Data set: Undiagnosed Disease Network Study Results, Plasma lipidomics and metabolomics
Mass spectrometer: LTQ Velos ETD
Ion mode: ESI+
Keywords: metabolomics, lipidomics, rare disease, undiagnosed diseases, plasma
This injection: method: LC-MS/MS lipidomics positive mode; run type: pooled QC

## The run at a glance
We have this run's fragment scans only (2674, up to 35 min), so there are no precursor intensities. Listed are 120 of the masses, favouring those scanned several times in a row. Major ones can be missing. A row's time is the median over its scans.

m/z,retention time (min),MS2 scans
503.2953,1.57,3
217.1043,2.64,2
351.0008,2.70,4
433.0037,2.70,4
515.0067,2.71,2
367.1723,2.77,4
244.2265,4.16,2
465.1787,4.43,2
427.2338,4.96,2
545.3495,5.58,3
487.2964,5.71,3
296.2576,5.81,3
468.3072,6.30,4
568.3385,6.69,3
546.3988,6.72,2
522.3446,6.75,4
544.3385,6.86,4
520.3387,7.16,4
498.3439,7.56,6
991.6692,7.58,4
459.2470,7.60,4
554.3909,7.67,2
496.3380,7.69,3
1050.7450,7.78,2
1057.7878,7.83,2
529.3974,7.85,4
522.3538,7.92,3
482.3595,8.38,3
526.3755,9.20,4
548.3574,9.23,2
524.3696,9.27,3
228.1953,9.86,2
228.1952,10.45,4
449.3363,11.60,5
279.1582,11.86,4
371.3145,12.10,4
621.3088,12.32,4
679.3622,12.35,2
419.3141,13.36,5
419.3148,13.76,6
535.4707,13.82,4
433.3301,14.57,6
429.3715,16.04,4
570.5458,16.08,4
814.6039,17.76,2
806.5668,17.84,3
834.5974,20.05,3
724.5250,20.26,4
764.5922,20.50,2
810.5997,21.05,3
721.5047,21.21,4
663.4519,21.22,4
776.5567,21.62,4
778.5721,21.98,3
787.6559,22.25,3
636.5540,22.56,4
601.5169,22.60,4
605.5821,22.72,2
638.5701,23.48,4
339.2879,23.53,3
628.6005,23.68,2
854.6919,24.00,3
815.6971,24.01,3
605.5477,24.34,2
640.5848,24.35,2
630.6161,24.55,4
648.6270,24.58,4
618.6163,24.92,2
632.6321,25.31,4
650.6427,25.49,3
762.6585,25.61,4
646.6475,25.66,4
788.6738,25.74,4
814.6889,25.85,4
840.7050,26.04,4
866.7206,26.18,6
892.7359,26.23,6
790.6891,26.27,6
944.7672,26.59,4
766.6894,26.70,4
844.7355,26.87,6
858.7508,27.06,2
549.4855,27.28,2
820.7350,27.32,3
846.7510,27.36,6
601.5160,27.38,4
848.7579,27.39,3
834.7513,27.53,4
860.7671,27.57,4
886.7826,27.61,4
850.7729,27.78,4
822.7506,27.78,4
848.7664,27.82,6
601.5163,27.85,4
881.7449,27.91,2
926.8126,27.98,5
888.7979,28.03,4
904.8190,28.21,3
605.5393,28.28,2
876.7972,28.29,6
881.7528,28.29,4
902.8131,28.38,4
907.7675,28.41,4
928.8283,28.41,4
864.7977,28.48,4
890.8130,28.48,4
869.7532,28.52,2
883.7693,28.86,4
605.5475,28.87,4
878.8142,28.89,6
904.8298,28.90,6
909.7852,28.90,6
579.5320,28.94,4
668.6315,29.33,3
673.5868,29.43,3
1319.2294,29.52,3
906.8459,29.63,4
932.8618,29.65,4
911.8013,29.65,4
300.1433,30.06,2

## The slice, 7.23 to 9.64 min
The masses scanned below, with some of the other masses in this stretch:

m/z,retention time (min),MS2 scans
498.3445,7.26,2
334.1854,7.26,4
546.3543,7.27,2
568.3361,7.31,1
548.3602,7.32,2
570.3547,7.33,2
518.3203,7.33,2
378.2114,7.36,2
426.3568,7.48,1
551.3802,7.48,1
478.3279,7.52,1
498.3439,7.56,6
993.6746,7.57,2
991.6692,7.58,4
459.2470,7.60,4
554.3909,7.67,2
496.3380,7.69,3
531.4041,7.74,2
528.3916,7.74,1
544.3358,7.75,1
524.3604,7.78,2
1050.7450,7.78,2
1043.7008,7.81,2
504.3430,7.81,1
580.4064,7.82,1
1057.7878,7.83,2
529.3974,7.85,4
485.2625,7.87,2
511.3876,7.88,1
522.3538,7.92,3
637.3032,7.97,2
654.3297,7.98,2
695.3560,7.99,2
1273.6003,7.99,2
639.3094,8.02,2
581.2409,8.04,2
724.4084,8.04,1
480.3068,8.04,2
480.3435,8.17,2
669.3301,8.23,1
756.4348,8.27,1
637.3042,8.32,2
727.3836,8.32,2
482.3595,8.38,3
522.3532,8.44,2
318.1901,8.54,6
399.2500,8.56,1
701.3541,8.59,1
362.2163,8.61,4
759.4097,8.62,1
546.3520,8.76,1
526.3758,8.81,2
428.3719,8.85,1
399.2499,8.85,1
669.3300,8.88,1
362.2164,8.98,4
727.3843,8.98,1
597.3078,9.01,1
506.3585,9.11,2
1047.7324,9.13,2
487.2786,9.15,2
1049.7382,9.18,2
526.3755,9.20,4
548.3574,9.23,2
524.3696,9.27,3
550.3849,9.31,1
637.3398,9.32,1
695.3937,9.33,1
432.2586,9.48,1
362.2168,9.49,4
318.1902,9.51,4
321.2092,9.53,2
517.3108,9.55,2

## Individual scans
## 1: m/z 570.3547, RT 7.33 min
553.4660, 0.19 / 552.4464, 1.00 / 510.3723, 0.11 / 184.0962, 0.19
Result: Ion formula C30H53NO7P+; adduct and structure open. A better scan would help confirm this. Some main peaks are unassigned, so the spectrum may be mixed.

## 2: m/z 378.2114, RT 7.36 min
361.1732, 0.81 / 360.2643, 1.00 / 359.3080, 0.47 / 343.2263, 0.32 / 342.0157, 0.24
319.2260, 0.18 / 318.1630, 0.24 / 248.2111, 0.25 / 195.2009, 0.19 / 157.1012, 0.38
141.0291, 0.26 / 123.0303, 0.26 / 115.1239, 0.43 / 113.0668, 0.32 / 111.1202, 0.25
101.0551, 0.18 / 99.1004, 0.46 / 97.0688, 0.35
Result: Low-mass fragments fit 157.1012 C12H13+, 141.0291 C5H5N2O3+.

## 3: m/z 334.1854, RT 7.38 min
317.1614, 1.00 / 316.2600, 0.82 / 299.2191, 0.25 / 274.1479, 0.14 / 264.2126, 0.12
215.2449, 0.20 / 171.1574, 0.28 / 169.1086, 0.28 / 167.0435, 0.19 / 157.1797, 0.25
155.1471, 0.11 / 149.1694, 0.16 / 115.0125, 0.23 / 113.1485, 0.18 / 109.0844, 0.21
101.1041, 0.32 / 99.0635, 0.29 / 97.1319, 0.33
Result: Tentative composition C15H28NO7+. A better scan would help confirm this.

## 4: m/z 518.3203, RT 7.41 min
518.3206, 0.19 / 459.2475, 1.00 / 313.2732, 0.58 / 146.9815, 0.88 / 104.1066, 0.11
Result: Tentatively the lipid LPC 16:0 (C24H50NO7P, [M+Na]+). Estimated probability 0.64.
Peak formulas, by exact mass: 104.1066 C5H14NO+ | 146.9815 C2H5NaO4P+ | 313.2732 C19H37O3+ | 459.2475 C21H41NaO7P+ | 518.3206 C24H50NNaO7P+ precursor

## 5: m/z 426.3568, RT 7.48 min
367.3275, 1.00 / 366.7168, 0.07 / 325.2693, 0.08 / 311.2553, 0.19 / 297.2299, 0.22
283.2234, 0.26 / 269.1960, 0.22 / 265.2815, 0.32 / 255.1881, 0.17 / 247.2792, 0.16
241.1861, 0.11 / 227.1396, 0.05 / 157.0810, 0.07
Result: Tentative composition C25H48NO4+. A better scan would help confirm this.

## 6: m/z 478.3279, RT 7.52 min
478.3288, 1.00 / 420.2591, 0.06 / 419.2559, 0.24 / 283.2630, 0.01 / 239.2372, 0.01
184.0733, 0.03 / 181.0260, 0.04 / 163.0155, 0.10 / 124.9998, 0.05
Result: Probably LPC O-16:2, C24H48NO6P, as [M+H]+. Estimated probability 0.74.
Peak formulas, by exact mass: 124.9998 C2H6O4P+ | 163.0155 C5H8O4P+ | 181.0260 C5H10O5P+ | 184.0733 C5H15NO4P+ | 239.2372 C16H31O+ | 283.2630 C18H35O2+ | 419.2559 C21H40O6P+ | 478.3288 C24H49NO6P+ precursor

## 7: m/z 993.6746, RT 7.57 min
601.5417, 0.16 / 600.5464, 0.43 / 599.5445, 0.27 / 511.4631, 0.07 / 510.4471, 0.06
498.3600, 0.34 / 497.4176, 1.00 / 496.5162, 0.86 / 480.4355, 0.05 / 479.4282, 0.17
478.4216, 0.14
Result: Tentative composition C48H101N2O14P2+. What was isolated is the M+2 isotope of that ion. Estimated probability 0.84.

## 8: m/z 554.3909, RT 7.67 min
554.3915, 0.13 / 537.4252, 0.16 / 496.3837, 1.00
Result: Tentative composition C26H57N3O7P+. A better scan would help confirm this.

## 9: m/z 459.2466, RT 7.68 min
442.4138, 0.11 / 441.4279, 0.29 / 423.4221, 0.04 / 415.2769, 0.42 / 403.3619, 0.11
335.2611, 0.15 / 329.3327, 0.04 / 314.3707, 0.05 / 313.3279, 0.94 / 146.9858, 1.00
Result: Tentative composition C21H41NaO7P+.

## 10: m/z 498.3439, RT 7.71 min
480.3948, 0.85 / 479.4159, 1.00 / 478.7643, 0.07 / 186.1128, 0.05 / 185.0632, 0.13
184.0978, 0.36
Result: Tentative composition C24H51NO7P+. What was isolated is the M+2 isotope of that ion.

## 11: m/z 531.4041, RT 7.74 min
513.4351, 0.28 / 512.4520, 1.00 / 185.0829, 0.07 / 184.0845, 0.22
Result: Tentative composition C33H55O5+. A better scan would help confirm this. Some main peaks are unassigned, so the spectrum may be mixed.

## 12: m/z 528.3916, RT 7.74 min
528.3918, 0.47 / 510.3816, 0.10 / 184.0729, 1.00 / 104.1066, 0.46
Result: Precursor loses H2O to 510.3816. Low-mass fragments fit 104.1066 C5H14NO+. Possible markers: 104.1066 (choline).

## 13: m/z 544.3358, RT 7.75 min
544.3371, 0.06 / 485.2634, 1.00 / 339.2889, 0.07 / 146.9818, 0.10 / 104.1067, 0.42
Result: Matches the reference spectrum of LPC 18:1: C26H52NO7P, ion [M+Na]+.
Peak formulas, by exact mass: 104.1067 C5H14NO+ | 146.9818 C2H5NaO4P+ | 339.2889 C21H39O3+ | 485.2634 C23H43NaO7P+ | 544.3371 C26H52NNaO7P+ precursor

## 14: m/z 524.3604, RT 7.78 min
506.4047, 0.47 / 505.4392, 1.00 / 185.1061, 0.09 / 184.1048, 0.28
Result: Ion formula C26H53NO7P+; adduct and structure open. What was isolated is the M+2 isotope of that ion.

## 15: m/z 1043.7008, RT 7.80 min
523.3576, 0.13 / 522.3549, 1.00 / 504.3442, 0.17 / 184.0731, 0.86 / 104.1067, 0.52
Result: Comes out with scan 13, and the two masses fit one molecule, C26H52NO7P, as [M+Na]+ there and [2M+H]+ here. So this ion is probably C52H105N2O14P2+.
Peak formulas, by exact mass: 104.1067 C5H14NO+ | 184.0731 C5H15NO4P+

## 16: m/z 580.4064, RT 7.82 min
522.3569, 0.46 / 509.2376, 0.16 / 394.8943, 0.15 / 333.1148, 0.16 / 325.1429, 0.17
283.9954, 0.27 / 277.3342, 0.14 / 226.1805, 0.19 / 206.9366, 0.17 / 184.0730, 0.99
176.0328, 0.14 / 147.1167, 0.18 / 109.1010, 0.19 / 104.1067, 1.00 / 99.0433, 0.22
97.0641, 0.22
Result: Tentative composition C28H59N3O7P+. A better scan would help confirm this. Estimated probability 0.72.
Peak formulas, by exact mass: 97.0641 C6H9O+ | 99.0433 C5H7O2+ | 104.1067 C5H14NO+ | 109.1010 C8H13+ | 147.1167 C11H15+ | 176.0328 C9H6NO3+ | 184.0730 C5H15NO4P+ | 226.1805 C13H24NO2+

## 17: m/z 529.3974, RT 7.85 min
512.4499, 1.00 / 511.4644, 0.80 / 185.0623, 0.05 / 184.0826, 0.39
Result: Tentative composition C32H53N2O4+. A better scan would help confirm this. Some main peaks are unassigned, so the spectrum may be mixed.

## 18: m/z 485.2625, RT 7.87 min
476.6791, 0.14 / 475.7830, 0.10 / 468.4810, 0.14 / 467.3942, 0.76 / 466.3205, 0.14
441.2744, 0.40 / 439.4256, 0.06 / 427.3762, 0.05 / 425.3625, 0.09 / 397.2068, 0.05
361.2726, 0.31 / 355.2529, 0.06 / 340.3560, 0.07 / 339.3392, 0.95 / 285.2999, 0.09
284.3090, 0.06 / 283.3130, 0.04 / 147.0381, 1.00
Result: Ion formula C23H43NaO7P+; adduct and structure open. A better scan would help confirm this.

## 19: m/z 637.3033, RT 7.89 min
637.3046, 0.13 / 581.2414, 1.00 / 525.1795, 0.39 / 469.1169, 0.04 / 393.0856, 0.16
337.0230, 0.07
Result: Tentative composition C33H51O8P2+. This ion alone may not settle the call. Estimated probability 0.69.
Peak formulas, by exact mass: 337.0230 C11H15O8P2+ | 393.0856 C15H23O8P2+ | 469.1169 C21H27O8P2+ | 525.1795 C25H35O8P2+ | 581.2414 C29H43O8P2+ | 637.3046 C33H51O8P2+ precursor

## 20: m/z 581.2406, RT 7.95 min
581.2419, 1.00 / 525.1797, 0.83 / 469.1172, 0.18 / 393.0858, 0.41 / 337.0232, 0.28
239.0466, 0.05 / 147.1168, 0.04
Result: Precursor loses C4H8 to 525.1797. Low-mass fragments fit 147.1168 C11H15+. Ranked ion formulas (unconfirmed): C29H43O8P2+, score 0.26.

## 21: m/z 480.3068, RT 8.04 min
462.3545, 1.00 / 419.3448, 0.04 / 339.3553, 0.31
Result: Ion formula C23H47NO7P+; adduct and structure open. A better scan would help confirm this. Some main peaks are unassigned, so the spectrum may be mixed.

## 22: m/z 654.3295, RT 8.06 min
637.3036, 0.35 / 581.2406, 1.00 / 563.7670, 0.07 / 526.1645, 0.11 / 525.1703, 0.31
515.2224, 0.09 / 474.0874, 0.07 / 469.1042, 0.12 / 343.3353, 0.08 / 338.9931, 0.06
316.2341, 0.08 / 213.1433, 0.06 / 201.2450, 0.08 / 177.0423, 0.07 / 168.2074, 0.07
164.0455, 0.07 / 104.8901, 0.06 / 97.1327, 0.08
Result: Ion C33H54NO8P2+, likely [M+NH4]+ of C33H50O8P2; structure open. A better scan would help confirm this. Estimated probability 0.75.
Structure candidates for C33H50O8P2 [M+NH4]+, most likely first: 0.28 CC(C)(C)c1ccc(OP2(=O)OCC3(CO2)COP(=O)(Oc2ccc(C(C)(C)C)cc2C(C)(C)C)OC3)c(C(C)(C)C)c1 | 0.72 something else
Peak formulas, by exact mass: 343.3353 C25H43+ | 581.2406 C29H43O8P2+ | 637.3036 C33H51O8P2+

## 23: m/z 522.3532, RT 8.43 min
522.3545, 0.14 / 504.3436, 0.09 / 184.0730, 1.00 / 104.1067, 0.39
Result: [M+H]+ of LPC 18:1, C26H52NO7P (rule-based lipid annotation).
Peak formulas, by exact mass: 104.1067 C5H14NO+ | 184.0730 C5H15NO4P+ | 504.3436 C26H51NO6P+ | 522.3545 C26H53NO7P+ precursor

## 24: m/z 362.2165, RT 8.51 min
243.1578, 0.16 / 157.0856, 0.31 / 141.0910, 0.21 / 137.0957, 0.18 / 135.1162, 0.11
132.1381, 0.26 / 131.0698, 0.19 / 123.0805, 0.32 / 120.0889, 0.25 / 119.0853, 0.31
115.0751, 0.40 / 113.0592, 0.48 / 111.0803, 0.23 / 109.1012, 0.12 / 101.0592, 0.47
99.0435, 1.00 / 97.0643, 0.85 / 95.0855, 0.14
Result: Ion formula C17H32NO7+; adduct and structure open. Estimated probability 0.97.
Peak formulas, by exact mass: 95.0855 C7H11+ | 97.0643 C6H9O+ | 99.0435 C5H7O2+ | 101.0592 C5H9O2+ | 109.1012 C8H13+ | 111.0803 C7H11O+ | 113.0592 C6H9O2+ | 115.0751 C6H11O2+ | 119.0853 C9H11+ | 123.0805 C8H11O+ | 131.0698 C6H11O3+ | 135.1162 C10H15+ | 137.0957 C9H13O+ | 141.0910 C8H13O2+ | 157.0856 C8H13O3+ | 243.1578 C13H23O4+

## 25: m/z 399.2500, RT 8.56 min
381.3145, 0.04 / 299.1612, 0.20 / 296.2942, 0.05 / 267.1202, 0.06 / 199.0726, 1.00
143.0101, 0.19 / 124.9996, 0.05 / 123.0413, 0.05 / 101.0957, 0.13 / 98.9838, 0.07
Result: [M+H]+ of C18H39O7P. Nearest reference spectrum Tri(butoxyethyl)phosphate, CCCCOCCOP(=O)(OCCOCCCC)OCCOCCCC; the fit is partial, so an isomer is as likely.
Peak formulas, by exact mass: 98.9838 H4O4P+ | 101.0957 C6H13O+ | 124.9996 C2H6O4P+ | 143.0101 C2H8O5P+ | 199.0726 C6H16O5P+ | 299.1612 C12H28O6P+

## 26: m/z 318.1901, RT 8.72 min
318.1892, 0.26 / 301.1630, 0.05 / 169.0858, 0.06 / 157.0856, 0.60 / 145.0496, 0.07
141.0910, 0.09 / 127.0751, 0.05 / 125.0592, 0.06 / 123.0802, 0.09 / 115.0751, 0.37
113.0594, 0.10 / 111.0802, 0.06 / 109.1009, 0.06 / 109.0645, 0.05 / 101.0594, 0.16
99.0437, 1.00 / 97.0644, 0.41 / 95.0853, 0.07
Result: Ion formula C15H28NO6+; adduct and structure open. Estimated probability 0.99.
Peak formulas, by exact mass: 95.0853 C7H11+ | 97.0644 C6H9O+ | 99.0437 C5H7O2+ | 101.0594 C5H9O2+ | 109.0645 C7H9O+ | 109.1009 C8H13+ | 111.0802 C7H11O+ | 113.0594 C6H9O2+ | 115.0751 C6H11O2+ | 123.0802 C8H11O+ | 125.0592 C7H9O2+ | 127.0751 C7H11O2+ | 141.0910 C8H13O2+ | 145.0496 C6H9O4+ | 157.0856 C8H13O3+ | 169.0858 C9H13O3+ | 301.1630 C15H25O6+ | 318.1892 C15H28NO6+ precursor

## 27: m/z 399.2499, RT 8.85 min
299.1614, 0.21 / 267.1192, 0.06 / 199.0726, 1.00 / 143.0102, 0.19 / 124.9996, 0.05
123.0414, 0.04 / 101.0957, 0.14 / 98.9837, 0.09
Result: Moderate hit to Tri(butoxyethyl)phosphate, CCCCOCCOP(=O)(OCCOCCCC)OCCOCCCC; C18H39O7P as [M+H]+. The formula is firmer than the structure.
Peak formulas, by exact mass: 98.9837 H4O4P+ | 101.0957 C6H13O+ | 124.9996 C2H6O4P+ | 143.0102 C2H8O5P+ | 199.0726 C6H16O5P+ | 299.1614 C12H28O6P+

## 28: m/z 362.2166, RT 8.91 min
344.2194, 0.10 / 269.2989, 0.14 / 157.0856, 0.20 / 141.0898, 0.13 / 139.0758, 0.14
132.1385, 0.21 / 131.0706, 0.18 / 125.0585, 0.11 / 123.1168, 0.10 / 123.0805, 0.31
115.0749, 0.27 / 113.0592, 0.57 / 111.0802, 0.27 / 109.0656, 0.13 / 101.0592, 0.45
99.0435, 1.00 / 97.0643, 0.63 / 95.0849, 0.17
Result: Ion formula C17H32NO7+; adduct and structure open. Estimated probability 0.97.
Peak formulas, by exact mass: 95.0849 C7H11+ | 97.0643 C6H9O+ | 99.0435 C5H7O2+ | 101.0592 C5H9O2+ | 111.0802 C7H11O+ | 113.0592 C6H9O2+ | 115.0749 C6H11O2+ | 123.0805 C8H11O+ | 123.1168 C9H15+ | 125.0585 C7H9O2+ | 131.0706 C6H11O3+ | 139.0758 C8H11O2+ | 141.0898 C8H13O2+ | 157.0856 C8H13O3+

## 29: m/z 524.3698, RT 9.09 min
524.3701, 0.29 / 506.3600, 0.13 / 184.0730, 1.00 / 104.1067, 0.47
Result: [M+H]+ of LPC 18:0, C26H54NO7P (rule-based lipid annotation).
Peak formulas, by exact mass: 104.1067 C5H14NO+ | 184.0730 C5H15NO4P+ | 506.3600 C26H53NO6P+ | 524.3701 C26H55NO7P+ precursor

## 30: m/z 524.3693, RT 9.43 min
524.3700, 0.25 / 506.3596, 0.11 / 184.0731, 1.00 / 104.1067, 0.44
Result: Level 3: LPC 18:0 | C26H54NO7P | [M+H]+.
Peak formulas, by exact mass: 104.1067 C5H14NO+ | 184.0731 C5H15NO4P+ | 506.3596 C26H53NO6P+ | 524.3700 C26H55NO7P+ precursor

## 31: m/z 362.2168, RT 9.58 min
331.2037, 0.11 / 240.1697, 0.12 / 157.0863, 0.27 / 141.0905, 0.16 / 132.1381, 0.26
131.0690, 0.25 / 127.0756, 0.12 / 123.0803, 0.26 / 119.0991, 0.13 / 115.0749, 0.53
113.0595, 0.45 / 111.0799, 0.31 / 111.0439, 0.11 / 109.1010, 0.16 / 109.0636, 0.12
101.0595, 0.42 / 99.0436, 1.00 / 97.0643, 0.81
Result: Ion formula C17H32NO7+; adduct and structure open. Estimated probability 0.97.
Peak formulas, by exact mass: 97.0643 C6H9O+ | 99.0436 C5H7O2+ | 101.0595 C5H9O2+ | 109.0636 C7H9O+ | 109.1010 C8H13+ | 111.0439 C6H7O2+ | 111.0799 C7H11O+ | 113.0595 C6H9O2+ | 115.0749 C6H11O2+ | 123.0803 C8H11O+ | 127.0756 C7H11O2+ | 131.0690 C6H11O3+ | 141.0905 C8H13O2+ | 157.0863 C8H13O3+

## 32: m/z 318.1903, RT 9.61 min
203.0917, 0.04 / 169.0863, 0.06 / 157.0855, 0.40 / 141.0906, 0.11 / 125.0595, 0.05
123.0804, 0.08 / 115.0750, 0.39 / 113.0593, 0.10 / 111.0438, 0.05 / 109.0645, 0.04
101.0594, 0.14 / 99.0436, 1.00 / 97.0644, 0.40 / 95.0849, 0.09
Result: Ion formula C15H28NO6+; adduct and structure open. Estimated probability 0.98.
Peak formulas, by exact mass: 95.0849 C7H11+ | 97.0644 C6H9O+ | 99.0436 C5H7O2+ | 101.0594 C5H9O2+ | 109.0645 C7H9O+ | 111.0438 C6H7O2+ | 113.0593 C6H9O2+ | 115.0750 C6H11O2+ | 123.0804 C8H11O+ | 125.0595 C7H9O2+ | 141.0906 C8H13O2+ | 157.0855 C8H13O3+ | 169.0863 C9H13O3+ | 203.0917 C9H15O5+

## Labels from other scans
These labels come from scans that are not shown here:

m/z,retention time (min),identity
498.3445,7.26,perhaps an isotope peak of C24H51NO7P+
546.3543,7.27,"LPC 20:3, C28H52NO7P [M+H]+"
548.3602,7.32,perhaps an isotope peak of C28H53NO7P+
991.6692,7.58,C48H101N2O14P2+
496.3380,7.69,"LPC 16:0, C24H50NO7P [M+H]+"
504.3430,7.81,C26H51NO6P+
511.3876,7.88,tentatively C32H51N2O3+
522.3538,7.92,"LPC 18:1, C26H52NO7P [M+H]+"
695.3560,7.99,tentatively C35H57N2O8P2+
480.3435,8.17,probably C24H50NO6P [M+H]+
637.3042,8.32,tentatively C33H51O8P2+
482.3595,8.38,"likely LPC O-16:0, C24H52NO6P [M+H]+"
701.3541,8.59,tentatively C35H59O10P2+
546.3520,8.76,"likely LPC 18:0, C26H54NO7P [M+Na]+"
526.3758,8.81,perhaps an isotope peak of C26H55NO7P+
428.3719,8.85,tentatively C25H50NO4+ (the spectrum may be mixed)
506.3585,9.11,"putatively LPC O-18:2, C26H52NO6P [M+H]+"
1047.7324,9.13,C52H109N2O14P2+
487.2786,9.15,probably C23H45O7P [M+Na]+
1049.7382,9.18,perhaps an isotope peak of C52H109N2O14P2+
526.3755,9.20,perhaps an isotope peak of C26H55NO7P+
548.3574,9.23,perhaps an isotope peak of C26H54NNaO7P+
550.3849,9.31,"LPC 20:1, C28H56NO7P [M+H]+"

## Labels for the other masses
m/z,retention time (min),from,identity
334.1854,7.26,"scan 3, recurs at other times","tentatively C15H28NO7+ (perhaps background, or a peak's tail)"
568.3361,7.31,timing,probably [M+Na]+ of the molecule that gives 546.3543 (LPC 20:3)
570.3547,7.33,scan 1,probably C30H53NO7P+ (the spectrum may be mixed)
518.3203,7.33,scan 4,"tentatively LPC 16:0, C24H50NO7P [M+Na]+"
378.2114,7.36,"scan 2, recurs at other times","not assigned (perhaps background, or a peak's tail)"
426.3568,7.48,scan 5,tentatively C25H48NO4+
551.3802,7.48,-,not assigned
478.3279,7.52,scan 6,"likely LPC O-16:2, C24H48NO6P [M+H]+"
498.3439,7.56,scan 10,perhaps an isotope peak of C24H51NO7P+
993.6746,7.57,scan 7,perhaps an isotope peak of C48H101N2O14P2+
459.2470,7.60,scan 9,tentatively C21H41NaO7P+
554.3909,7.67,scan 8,tentatively C26H57N3O7P+
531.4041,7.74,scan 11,tentatively C33H55O5+ (the spectrum may be mixed)
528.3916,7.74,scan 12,not assigned
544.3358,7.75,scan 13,"putatively LPC 18:1, C26H52NO7P [M+Na]+"
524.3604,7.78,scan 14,perhaps an isotope peak of C26H53NO7P+
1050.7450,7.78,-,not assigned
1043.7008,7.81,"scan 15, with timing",probably [2M+H]+ of the molecule that gives 544.3358 (putatively LPC 18:1)
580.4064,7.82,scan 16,tentatively C28H59N3O7P+
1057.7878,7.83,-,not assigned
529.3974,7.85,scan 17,tentatively C32H53N2O4+ (the spectrum may be mixed)
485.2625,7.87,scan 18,probably C23H43NaO7P+
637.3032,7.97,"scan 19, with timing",probably [M+H]+ of the molecule that gives 654.3297 (C33H50O8P2)
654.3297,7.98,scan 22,probably C33H50O8P2 [M+NH4]+
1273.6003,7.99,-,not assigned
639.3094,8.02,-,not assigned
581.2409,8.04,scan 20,not assigned
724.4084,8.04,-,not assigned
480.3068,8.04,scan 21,probably C23H47NO7P+ (the spectrum may be mixed)
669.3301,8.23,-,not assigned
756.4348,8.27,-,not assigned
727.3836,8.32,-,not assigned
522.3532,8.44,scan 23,"LPC 18:1, C26H52NO7P [M+H]+"
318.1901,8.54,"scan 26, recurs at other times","C15H28NO6+ (perhaps background, or a peak's tail)"
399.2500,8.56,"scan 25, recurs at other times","tentatively Tri(butoxyethyl)phosphate or an isomer, C18H39O7P [M+H]+, usually a lab contaminant (perhaps background, or a peak's tail)"
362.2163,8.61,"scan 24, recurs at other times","C17H32NO7+ (perhaps background, or a peak's tail)"
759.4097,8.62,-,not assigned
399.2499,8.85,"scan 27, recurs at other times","tentatively Tri(butoxyethyl)phosphate or an isomer, C18H39O7P [M+H]+, usually a lab contaminant (perhaps background, or a peak's tail)"
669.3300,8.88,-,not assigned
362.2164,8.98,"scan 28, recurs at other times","C17H32NO7+ (perhaps background, or a peak's tail)"
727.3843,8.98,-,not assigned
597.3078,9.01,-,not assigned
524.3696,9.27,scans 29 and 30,"LPC 18:0, C26H54NO7P [M+H]+"
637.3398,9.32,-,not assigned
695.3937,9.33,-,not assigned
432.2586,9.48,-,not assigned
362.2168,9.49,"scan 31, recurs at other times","C17H32NO7+ (perhaps background, or a peak's tail)"
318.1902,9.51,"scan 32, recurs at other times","C15H28NO6+ (perhaps background, or a peak's tail)"
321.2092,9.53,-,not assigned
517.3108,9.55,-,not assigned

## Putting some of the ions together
- At 7.27 min, 2 masses probably come from one molecule, LPC 20:3 (C28H52NO7P): 546.3543 [M+H]+ and 568.3361 [M+Na]+.
- At 7.75 min, 2 masses probably come from one molecule, putatively LPC 18:1 (C26H52NO7P): 544.3358 [M+Na]+ and 1043.7008 [2M+H]+.
- At 7.98 min, 2 masses probably come from one molecule, C33H50O8P2: 654.3297 [M+NH4]+ and 637.3032 [M+H]+.